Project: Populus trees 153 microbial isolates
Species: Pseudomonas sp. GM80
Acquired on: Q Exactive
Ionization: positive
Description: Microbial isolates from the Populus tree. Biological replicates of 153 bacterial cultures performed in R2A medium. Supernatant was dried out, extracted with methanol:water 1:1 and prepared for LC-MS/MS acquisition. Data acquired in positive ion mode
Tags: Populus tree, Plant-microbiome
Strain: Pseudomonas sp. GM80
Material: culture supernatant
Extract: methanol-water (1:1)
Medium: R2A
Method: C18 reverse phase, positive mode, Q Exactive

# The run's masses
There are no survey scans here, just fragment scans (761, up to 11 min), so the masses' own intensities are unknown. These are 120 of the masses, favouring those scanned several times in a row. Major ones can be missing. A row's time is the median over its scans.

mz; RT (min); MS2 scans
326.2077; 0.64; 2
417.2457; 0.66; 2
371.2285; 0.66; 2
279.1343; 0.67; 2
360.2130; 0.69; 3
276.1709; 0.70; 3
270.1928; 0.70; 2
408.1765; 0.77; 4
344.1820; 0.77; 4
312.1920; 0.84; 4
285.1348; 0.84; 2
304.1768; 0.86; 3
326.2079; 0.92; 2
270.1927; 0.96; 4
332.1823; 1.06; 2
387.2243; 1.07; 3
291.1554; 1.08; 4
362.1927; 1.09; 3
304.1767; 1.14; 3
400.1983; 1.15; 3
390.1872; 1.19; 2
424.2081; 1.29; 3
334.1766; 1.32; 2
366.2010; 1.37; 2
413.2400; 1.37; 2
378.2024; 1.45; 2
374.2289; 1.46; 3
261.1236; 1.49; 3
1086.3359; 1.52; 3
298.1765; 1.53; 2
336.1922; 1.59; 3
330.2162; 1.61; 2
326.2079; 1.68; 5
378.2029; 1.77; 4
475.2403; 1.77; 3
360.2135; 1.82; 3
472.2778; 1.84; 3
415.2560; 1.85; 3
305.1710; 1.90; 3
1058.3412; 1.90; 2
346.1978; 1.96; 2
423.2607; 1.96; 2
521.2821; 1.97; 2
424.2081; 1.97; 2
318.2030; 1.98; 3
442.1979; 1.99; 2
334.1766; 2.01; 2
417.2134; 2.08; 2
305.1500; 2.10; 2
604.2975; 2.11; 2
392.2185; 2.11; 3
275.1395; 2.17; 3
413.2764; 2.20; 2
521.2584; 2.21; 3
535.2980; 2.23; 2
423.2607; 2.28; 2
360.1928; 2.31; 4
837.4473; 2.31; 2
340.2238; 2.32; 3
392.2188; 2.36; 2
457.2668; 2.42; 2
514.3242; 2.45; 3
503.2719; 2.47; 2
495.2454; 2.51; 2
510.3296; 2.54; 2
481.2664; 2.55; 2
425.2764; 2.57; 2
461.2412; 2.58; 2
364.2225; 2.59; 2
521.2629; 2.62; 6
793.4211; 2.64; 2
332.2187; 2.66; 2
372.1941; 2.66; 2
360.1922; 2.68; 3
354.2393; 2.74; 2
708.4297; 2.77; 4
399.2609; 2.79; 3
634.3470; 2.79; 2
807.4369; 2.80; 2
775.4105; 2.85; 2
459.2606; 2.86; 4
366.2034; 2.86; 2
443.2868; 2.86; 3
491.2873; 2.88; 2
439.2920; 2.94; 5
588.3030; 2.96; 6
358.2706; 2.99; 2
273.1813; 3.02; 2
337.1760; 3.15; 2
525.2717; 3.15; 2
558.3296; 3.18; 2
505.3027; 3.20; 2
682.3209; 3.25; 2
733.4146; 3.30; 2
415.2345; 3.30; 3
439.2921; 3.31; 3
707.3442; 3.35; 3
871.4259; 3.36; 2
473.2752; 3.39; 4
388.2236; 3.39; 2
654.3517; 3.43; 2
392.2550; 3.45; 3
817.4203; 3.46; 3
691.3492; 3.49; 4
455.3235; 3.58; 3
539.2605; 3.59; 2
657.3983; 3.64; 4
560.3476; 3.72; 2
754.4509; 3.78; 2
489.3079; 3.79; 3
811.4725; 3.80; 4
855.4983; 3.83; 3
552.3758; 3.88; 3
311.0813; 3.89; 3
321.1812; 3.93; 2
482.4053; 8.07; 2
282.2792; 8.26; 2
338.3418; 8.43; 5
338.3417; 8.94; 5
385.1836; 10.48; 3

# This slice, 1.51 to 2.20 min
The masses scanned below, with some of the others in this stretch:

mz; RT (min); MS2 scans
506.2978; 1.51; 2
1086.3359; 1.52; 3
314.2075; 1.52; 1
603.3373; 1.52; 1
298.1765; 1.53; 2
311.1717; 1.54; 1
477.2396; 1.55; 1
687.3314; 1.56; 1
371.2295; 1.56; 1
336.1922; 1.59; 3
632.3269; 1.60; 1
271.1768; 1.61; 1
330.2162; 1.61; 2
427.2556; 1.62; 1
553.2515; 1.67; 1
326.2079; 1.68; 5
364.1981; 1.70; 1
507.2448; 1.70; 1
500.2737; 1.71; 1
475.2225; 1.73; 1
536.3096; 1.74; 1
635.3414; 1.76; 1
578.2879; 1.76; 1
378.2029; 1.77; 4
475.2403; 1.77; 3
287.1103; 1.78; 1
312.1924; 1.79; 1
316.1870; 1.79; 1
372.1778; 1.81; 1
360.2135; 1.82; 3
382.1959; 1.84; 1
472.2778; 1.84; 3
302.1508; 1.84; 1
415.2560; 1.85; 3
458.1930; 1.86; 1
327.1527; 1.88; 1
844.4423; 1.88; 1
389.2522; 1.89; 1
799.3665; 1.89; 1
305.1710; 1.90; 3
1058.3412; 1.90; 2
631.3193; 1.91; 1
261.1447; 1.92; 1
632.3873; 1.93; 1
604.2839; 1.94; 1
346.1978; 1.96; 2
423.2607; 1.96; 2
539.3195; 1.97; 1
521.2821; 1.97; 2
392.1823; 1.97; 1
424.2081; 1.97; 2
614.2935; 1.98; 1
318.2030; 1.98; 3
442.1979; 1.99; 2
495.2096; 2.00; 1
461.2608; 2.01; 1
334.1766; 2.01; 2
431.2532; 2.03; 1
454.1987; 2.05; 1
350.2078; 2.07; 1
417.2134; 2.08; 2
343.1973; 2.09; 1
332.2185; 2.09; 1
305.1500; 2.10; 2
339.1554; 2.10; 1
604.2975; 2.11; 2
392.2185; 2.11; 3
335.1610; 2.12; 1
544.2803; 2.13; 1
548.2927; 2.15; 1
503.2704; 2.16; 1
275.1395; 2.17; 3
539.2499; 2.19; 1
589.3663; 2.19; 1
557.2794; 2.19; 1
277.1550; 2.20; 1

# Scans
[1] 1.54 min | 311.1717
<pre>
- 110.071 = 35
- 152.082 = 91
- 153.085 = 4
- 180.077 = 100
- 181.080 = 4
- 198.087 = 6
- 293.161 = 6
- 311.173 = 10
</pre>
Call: C14H23N4O4+; most likely C14H22N4O4 as [M+H]+. No structure assigned. Likely class: Carboxylic acids and derivatives.
Candidates for C14H22N4O4 [M+H]+, with the chance of each:
  CC(=O)NC(Cc1cnc[nH]1)C(=O)NC(CC(C)C)C(=O)O (in silico) 6%
  CCC(C)C(NC(=O)C(Cc1cnc[nH]1)NC(C)=O)C(=O)O (in silico) 5%
  other 89%

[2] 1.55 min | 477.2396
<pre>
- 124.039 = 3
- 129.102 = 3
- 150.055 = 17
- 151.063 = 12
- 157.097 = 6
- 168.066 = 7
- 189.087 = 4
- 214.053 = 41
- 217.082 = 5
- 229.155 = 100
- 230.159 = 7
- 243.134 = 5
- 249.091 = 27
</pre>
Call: Ion formula C20H37N4O7S+; adduct and structure open. Likely class: Polypeptides.

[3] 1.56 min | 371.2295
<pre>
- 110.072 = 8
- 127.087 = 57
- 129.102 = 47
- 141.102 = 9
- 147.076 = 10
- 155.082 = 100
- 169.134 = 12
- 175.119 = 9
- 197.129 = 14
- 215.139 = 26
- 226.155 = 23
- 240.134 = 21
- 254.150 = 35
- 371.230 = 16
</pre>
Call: C17H31N4O5+; most likely C17H30N4O5 as [M+H]+. No structure assigned. Likely class: Polypeptides.

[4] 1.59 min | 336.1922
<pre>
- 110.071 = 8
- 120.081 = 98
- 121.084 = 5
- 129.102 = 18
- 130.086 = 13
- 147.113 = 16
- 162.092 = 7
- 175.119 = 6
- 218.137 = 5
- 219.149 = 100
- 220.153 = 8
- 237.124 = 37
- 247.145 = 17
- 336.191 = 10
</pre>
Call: Assigned product ions: 247.145 C14H19N2O2+, 237.124 C12H17N2O3+, 219.149 C13H19N2O+. C17H26N3O4+; most likely C17H25N3O4 as [M+H]+. No structure assigned.

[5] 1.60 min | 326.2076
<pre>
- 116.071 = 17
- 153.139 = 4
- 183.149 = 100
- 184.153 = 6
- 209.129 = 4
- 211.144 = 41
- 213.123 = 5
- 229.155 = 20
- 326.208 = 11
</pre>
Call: C16H28N3O4+; most likely C16H27N3O4 as [M+H]+. No structure assigned.
Candidates for C16H27N3O4 [M+H]+, with the chance of each:
  Pro-Ile-Pro, CCC(C)C(NC(=O)C1CCCN1)C(=O)N1CCCC1C(=O)O 47%
  Pro-Leu-Pro, CC(C)CC(NC(=O)C1CCCN1)C(=O)N1CCCC1C(=O)O 14%
  other 39%

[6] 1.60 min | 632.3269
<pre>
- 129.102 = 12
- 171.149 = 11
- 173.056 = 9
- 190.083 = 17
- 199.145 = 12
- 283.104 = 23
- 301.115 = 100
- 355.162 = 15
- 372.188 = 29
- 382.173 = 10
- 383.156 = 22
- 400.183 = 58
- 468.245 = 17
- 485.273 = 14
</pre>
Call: Assigned product ions: 372.188 C15H26N5O6+, 301.115 C11H17N4O6+, 283.104 C11H15N4O5+. C26H46N7O11+; most likely C26H45N7O11 as [M+H]+. No structure assigned.

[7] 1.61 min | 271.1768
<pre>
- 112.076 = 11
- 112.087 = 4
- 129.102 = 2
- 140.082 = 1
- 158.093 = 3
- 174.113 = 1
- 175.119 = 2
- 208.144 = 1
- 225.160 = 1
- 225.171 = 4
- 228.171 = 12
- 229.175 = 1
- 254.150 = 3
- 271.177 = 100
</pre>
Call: Peaks explained: 228.171 C11H22N3O2+, 112.076 C6H10NO+. Tentative composition C12H23N4O3+.

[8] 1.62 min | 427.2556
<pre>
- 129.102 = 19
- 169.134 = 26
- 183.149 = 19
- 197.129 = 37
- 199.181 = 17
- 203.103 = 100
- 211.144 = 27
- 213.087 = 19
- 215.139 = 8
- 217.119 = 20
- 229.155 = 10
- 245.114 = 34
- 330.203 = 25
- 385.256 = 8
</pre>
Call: C20H35N4O6+; most likely C20H34N4O6 as [M+H]+. No structure assigned.

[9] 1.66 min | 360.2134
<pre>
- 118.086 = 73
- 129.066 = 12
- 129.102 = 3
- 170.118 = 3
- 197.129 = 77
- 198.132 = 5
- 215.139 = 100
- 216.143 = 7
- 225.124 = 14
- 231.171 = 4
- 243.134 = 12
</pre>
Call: Peaks explained: 243.134 C11H19N2O4+, 225.124 C11H17N2O3+, 215.139 C10H19N2O3+, 197.129 C10H17N2O2+, 129.066 C5H9N2O2+, 118.086 C5H12NO2+. C16H30N3O6+; most likely C16H29N3O6 as [M+H]+. No structure assigned.
Candidates for C16H29N3O6 [M+H]+, with the chance of each:
  Glu-Leu-Val, CC(C)CC(NC(=O)C(N)CCC(=O)O)C(=O)NC(C(=O)O)C(C)C 20%
  Glu-Ile-Val, CCC(C)C(NC(=O)C(N)CCC(=O)O)C(=O)NC(C(=O)O)C(C)C 7%
  other 73%

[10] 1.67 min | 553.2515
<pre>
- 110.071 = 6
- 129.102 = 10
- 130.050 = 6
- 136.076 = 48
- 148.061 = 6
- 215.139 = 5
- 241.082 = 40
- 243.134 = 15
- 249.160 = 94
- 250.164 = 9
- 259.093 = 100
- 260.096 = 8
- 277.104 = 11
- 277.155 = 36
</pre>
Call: C25H37N4O10+; most likely C25H36N4O10 as [M+H]+. No structure assigned. Likely class: Polypeptides.

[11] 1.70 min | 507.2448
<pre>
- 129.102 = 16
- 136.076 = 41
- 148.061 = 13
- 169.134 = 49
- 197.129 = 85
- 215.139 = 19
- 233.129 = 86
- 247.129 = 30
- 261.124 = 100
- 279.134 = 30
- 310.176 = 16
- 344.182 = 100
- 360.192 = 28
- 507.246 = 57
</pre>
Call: C24H35N4O8+; most likely C24H34N4O8 as [M+H]+. No structure assigned. Likely class: Polypeptides.
Candidates for C24H34N4O8 [M+H]+, with the chance of each:
  CC(C)C(NC(=O)C1CCCN1C(=O)C(N)Cc1ccc(O)cc1)C(=O)NC(CCC(=O)O)C(=O)O (in silico) 16%
  other 84%

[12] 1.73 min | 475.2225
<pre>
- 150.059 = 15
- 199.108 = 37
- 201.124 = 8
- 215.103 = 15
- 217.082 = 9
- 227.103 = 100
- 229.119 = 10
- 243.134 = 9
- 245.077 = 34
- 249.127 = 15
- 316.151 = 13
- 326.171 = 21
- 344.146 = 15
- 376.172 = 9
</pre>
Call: C20H35N4O7S+; most likely C20H34N4O7S as [M+H]+. No structure assigned.

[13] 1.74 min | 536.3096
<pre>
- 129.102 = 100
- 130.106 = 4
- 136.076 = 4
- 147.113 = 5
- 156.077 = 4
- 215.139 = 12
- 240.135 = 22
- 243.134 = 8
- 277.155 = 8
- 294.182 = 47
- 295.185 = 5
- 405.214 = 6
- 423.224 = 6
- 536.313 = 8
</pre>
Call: Peaks explained: 294.182 C15H24N3O3+, 240.135 C11H18N3O3+, 215.139 C10H19N2O3+. C26H42N5O7+; most likely C26H41N5O7 as [M+H]+. No structure assigned.

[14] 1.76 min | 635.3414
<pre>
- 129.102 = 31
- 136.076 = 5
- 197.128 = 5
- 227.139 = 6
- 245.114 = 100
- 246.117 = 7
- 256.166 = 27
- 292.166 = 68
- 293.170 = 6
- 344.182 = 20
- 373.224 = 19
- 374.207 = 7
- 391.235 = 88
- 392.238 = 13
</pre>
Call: C30H47N6O9+; most likely C30H46N6O9 as [M+H]+. No structure assigned. Likely class: Carboxylic acids and derivatives.
Candidates for C30H46N6O9 [M+H]+, with the chance of each:
  CC(C)C(NC(=O)C(CCCCN)NC(=O)C(N)Cc1ccc(O)cc1)C(=O)N1CCCC1C(=O)NC(CCC(=O)O)C(=O)O (in silico) 16%
  other 84%

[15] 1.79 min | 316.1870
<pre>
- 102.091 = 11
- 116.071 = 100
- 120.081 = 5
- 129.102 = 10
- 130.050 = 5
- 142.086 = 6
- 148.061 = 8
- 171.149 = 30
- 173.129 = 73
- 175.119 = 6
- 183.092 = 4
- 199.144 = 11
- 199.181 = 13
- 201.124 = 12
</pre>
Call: C14H26N3O5+; most likely C14H25N3O5 as [M+H]+. No structure assigned. Likely class: Carboxylic acids and derivatives.

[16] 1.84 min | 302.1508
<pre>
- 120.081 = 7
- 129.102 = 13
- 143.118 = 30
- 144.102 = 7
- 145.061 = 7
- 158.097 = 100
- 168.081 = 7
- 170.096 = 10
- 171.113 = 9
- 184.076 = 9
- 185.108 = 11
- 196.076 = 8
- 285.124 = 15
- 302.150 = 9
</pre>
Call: Fragment formulas: 285.124 C16H17N2O3+, 185.108 C12H13N2+, 184.076 C12H10NO+, 170.096 C12H12N+, 158.097 C11H12N+, 143.118 C7H15N2O+. C16H20N3O3+; most likely C16H19N3O3 as [M+H]+. No structure assigned.
Candidates for C16H19N3O3 [M+H]+, with the chance of each:
  CC(NC(=O)C1Cc2c([nH]c3ccccc23)C(C)N1)C(=O)O (in silico) 16%
  other 84%

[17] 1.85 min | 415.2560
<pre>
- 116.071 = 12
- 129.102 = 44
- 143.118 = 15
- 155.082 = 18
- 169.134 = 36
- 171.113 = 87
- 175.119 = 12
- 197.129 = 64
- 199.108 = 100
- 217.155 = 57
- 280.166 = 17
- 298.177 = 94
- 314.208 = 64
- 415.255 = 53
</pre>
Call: C19H35N4O6+; most likely C19H34N4O6 as [M+H]+. No structure assigned. Likely class: Polypeptides.
Candidates for C19H34N4O6 [M+H]+, with the chance of each:
  CC(C)C(NC(=O)C(NC(=O)C1CCCN1C(=O)C(N)C(C)O)C(C)C)C(=O)O (in silico) 18%
  other 82%

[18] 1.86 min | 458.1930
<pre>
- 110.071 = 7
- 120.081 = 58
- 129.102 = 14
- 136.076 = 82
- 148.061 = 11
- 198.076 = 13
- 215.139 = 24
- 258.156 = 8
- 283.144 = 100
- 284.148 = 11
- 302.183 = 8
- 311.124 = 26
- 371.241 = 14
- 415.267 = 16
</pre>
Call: C23H28N3O7+; most likely C23H27N3O7 as [M+H]+. No structure assigned.
Candidates for C23H27N3O7 [M+H]+, with the chance of each:
  Phe-Tyr-Glu, NC(Cc1ccccc1)C(=O)NC(Cc1ccc(O)cc1)C(=O)NC(CCC(=O)O)C(=O)O 47%
  Tyr-Phe-Glu, NC(Cc1ccc(O)cc1)C(=O)NC(Cc1ccccc1)C(=O)NC(CCC(=O)O)C(=O)O 4%
  other 49%

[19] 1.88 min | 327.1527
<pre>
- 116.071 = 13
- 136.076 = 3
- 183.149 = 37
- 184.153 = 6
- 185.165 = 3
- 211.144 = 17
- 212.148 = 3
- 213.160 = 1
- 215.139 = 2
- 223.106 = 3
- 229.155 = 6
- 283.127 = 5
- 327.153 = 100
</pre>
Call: C13H24N2NaO6+; most likely C13H24N2O6 as [M+Na]+. No structure assigned. Likely class: Carboxylic acids and derivatives. This ion alone may not settle the call.

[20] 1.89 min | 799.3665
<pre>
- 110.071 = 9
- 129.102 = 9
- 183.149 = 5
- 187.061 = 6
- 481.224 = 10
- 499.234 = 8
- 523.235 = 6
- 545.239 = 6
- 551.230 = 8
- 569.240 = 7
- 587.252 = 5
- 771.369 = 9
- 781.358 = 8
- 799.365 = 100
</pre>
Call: Mass differences fit H2O to 781.358. Assigned product ions: 781.358 C42H49N6O9+, 587.252 C32H35N4O7+, 187.061 C8H11O5+, 183.149 C10H19N2O+, 110.071 C5H8N3+. Tentative composition C42H51N6O10+.

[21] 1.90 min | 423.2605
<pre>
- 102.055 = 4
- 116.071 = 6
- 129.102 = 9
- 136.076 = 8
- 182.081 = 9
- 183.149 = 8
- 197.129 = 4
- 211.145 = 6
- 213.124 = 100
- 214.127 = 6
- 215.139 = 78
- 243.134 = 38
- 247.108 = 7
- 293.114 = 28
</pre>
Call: C21H35N4O5+; most likely C21H34N4O5 as [M+H]+. No structure assigned. Likely class: Polypeptides.
Candidates for C21H34N4O5 [M+H]+, with the chance of each:
  CCC(C)C(NC(=O)C1CCCN1)C(=O)N1CCCC1C(=O)N1CCCC1C(=O)O (in silico) 7%
  CC(C)CC(NC(=O)C1CCCN1)C(=O)N1CCCC1C(=O)N1CCCC1C(=O)O (in silico) 4%
  other 89%

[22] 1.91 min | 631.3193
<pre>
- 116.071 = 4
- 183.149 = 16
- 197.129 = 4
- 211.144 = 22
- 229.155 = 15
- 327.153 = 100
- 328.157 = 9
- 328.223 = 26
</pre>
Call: Ion formula C29H43N8O8+; adduct and structure open. This ion alone may not settle the call.

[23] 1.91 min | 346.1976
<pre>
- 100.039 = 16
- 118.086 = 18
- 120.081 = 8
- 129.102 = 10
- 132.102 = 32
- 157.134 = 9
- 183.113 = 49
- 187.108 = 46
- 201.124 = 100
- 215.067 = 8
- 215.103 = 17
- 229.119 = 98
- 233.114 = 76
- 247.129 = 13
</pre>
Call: C15H28N3O6+; most likely C15H27N3O6 as [M+H]+. No structure assigned.

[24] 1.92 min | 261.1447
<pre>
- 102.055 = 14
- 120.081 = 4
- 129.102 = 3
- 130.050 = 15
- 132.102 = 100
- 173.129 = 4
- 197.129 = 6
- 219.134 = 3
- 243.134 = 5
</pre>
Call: Ion formula C11H21N2O5+; adduct and structure open. Likely class: Carboxylic acids and derivatives.

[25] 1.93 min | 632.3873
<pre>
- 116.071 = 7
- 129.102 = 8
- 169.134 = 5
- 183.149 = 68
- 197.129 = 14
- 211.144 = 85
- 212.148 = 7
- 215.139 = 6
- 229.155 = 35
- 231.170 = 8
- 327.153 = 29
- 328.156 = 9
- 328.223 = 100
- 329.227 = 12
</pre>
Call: By mass alone: 169.134 C9H17N2O+, 116.071 C5H10NO2+. Tentative formulas, best first: C29H54N5O10+ 0.31.

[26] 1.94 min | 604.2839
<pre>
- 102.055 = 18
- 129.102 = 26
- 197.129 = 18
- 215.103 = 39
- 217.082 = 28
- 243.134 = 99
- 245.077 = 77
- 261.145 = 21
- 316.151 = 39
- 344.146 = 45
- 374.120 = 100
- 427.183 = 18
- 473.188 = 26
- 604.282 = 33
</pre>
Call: Fragment formulas: 374.120 C14H20N3O9+, 344.146 C14H22N3O7+, 245.077 C9H13N2O6+, 243.134 C11H19N2O4+. C25H42N5O12+; most likely C25H41N5O12 as [M+H]+. No structure assigned. Likely class: Carboxylic acids and derivatives.

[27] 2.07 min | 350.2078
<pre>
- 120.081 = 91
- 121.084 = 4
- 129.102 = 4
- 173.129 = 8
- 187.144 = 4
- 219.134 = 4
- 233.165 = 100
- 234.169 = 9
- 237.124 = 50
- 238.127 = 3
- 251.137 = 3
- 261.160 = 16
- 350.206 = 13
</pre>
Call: Peaks explained: 237.124 C12H17N2O3+, 233.165 C14H21N2O+. C18H28N3O4+; most likely C18H27N3O4 as [M+H]+. No structure assigned. Likely class: Polypeptides.

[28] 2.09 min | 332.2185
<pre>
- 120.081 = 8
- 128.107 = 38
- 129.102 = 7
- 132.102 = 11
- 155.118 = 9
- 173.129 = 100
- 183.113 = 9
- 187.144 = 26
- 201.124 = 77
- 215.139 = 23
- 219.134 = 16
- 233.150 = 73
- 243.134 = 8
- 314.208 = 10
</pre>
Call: C15H30N3O5+; most likely C15H29N3O5 as [M+H]+. No structure assigned. Likely class: Polypeptides.
Candidates for C15H29N3O5 [M+H]+, with the chance of each:
  Val-Thr-Ile, CCC(C)C(NC(=O)C(NC(=O)C(N)C(C)C)C(C)O)C(=O)O 8%
  Val-Thr-Leu, CC(C)CC(NC(=O)C(NC(=O)C(N)C(C)C)C(C)O)C(=O)O 6%
  other 86%

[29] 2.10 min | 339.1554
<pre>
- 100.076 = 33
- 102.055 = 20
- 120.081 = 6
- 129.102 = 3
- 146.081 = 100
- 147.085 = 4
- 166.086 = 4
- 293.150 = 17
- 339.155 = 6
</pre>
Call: Fragment formulas: 146.081 C6H12NO3+, 102.055 C4H8NO2+, 100.076 C5H10NO+. C16H23N2O6+; most likely C16H22N2O6 as [M+H]+. No structure assigned. Likely class: Carboxylic acids and derivatives.

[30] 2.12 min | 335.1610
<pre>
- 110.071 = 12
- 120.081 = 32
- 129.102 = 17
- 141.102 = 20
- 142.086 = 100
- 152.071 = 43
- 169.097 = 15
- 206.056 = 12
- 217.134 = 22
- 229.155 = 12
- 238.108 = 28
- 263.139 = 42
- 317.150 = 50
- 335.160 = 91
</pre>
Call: Peaks explained: 317.150 C17H21N2O4+, 263.139 C14H19N2O3+, 152.071 C8H10NO2+, 142.086 C7H12NO2+. C17H23N2O5+; most likely C17H22N2O5 as [M+H]+. No structure assigned. Likely class: Carboxylic acids and derivatives.

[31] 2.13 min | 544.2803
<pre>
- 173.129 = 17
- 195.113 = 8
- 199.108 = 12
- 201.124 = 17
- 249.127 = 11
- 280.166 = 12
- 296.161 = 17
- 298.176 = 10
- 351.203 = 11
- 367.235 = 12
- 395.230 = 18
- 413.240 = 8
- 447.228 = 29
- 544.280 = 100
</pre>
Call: Assigned ions: 447.228 C19H35N4O6S+, 395.230 C19H31N4O5+, 296.161 C14H22N3O4+, 201.124 C9H17N2O3+. C24H42N5O7S+; most likely C24H41N5O7S as [M+H]+. No structure assigned. Likely class: Polypeptides.
Candidates for C24H41N5O7S [M+H]+, with the chance of each:
  CSCCC(NC(=O)C(NC(=O)C(NC(=O)C1CCCN1C(=O)C1CCCN1)C(C)O)C(C)C)C(=O)O (in silico) 17%
  other 83%

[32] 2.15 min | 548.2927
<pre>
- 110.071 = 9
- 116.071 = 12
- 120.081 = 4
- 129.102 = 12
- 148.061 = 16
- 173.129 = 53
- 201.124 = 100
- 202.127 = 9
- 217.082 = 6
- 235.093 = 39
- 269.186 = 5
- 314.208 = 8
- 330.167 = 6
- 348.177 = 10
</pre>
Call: Fragments: 348.177 C14H26N3O7+, 235.093 C8H15N2O6+, 201.124 C9H17N2O3+, 173.129 C8H17N2O2+, 148.061 C5H10NO4+, 116.071 C5H10NO2+. C23H42N5O10+; most likely C23H41N5O10 as [M+H]+. No structure assigned.

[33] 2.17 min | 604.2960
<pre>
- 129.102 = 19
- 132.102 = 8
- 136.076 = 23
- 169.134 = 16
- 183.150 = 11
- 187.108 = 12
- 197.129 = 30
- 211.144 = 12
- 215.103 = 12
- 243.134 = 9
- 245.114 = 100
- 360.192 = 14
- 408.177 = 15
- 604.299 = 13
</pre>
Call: C29H42N5O9+; most likely C29H41N5O9 as [M+H]+. No structure assigned.

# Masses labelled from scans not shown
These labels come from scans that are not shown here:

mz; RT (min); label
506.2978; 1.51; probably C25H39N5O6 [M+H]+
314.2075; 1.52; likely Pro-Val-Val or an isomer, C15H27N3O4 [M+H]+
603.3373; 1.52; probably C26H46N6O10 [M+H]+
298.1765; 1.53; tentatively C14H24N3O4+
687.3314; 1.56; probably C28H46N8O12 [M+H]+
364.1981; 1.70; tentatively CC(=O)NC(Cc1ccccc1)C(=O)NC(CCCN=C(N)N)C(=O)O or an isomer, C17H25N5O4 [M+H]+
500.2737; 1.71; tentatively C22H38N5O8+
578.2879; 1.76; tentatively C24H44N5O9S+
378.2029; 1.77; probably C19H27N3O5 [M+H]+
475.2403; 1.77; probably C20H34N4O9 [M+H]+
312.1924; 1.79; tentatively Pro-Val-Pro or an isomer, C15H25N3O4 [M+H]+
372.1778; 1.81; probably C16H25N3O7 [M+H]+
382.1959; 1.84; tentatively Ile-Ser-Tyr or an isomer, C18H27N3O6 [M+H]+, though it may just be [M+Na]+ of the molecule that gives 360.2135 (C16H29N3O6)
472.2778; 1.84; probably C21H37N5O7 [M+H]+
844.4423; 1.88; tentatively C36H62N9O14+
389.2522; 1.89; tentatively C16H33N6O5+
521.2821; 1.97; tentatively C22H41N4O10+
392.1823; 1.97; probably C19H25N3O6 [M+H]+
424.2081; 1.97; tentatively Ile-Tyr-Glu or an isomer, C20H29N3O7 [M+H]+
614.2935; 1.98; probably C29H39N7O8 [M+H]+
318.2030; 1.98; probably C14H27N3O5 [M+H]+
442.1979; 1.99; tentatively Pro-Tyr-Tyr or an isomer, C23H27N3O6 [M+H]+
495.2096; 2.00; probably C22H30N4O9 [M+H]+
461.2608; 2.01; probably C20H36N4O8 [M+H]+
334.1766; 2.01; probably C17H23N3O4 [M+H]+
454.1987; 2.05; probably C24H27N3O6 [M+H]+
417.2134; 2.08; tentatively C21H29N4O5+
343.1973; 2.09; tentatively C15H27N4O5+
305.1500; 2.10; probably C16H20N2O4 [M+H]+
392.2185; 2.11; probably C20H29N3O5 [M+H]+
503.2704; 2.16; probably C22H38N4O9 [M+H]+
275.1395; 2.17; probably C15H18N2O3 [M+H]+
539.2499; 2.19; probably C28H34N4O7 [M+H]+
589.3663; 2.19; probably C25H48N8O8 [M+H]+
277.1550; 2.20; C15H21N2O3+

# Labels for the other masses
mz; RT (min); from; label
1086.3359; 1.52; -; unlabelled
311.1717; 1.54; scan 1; probably C14H22N4O4 [M+H]+
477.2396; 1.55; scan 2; C20H37N4O7S+
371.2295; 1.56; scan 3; probably C17H30N4O5 [M+H]+
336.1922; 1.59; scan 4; probably C17H25N3O4 [M+H]+
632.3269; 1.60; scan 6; probably C26H45N7O11 [M+H]+
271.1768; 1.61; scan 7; tentatively C12H23N4O3+
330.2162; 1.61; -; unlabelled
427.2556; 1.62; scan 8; probably C20H34N4O6 [M+H]+
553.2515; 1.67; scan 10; probably C25H36N4O10 [M+H]+
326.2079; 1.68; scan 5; probably C16H27N3O4 [M+H]+
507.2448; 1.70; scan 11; probably C24H34N4O8 [M+H]+
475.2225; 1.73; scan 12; probably C20H34N4O7S [M+H]+
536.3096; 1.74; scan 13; probably C26H41N5O7 [M+H]+
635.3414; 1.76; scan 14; probably C30H46N6O9 [M+H]+
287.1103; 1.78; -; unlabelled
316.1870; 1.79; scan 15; probably C14H25N3O5 [M+H]+
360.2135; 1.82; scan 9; probably C16H29N3O6 [M+H]+
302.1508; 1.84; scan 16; probably C16H19N3O3 [M+H]+
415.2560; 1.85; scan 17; probably C19H34N4O6 [M+H]+
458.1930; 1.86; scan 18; probably C23H27N3O7 [M+H]+
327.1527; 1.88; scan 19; probably C13H24N2O6 [M+Na]+
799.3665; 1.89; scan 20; tentatively C42H51N6O10+
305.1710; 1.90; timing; probably [M+H]+ of the molecule that gives 327.1527 (C13H24N2O6)
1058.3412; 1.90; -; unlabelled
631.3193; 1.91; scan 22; probably C29H43N8O8+
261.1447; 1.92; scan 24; C11H21N2O5+
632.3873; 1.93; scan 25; unlabelled
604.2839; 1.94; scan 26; probably C25H41N5O12 [M+H]+
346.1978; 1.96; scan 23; probably C15H27N3O6 [M+H]+
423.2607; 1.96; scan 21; probably C21H34N4O5 [M+H]+
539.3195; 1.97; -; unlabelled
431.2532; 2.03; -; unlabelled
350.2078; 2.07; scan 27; probably C18H27N3O4 [M+H]+
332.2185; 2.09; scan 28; probably C15H29N3O5 [M+H]+
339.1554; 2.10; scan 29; probably C16H22N2O6 [M+H]+
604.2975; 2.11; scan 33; probably C29H41N5O9 [M+H]+
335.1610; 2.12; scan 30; probably C17H22N2O5 [M+H]+
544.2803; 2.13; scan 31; probably C24H41N5O7S [M+H]+
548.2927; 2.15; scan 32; probably C23H41N5O10 [M+H]+
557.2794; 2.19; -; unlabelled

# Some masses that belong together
- At 1.88 min, 2 masses probably come from one molecule, C13H24N2O6: 327.1527 [M+Na]+ and 305.1710 [M+H]+.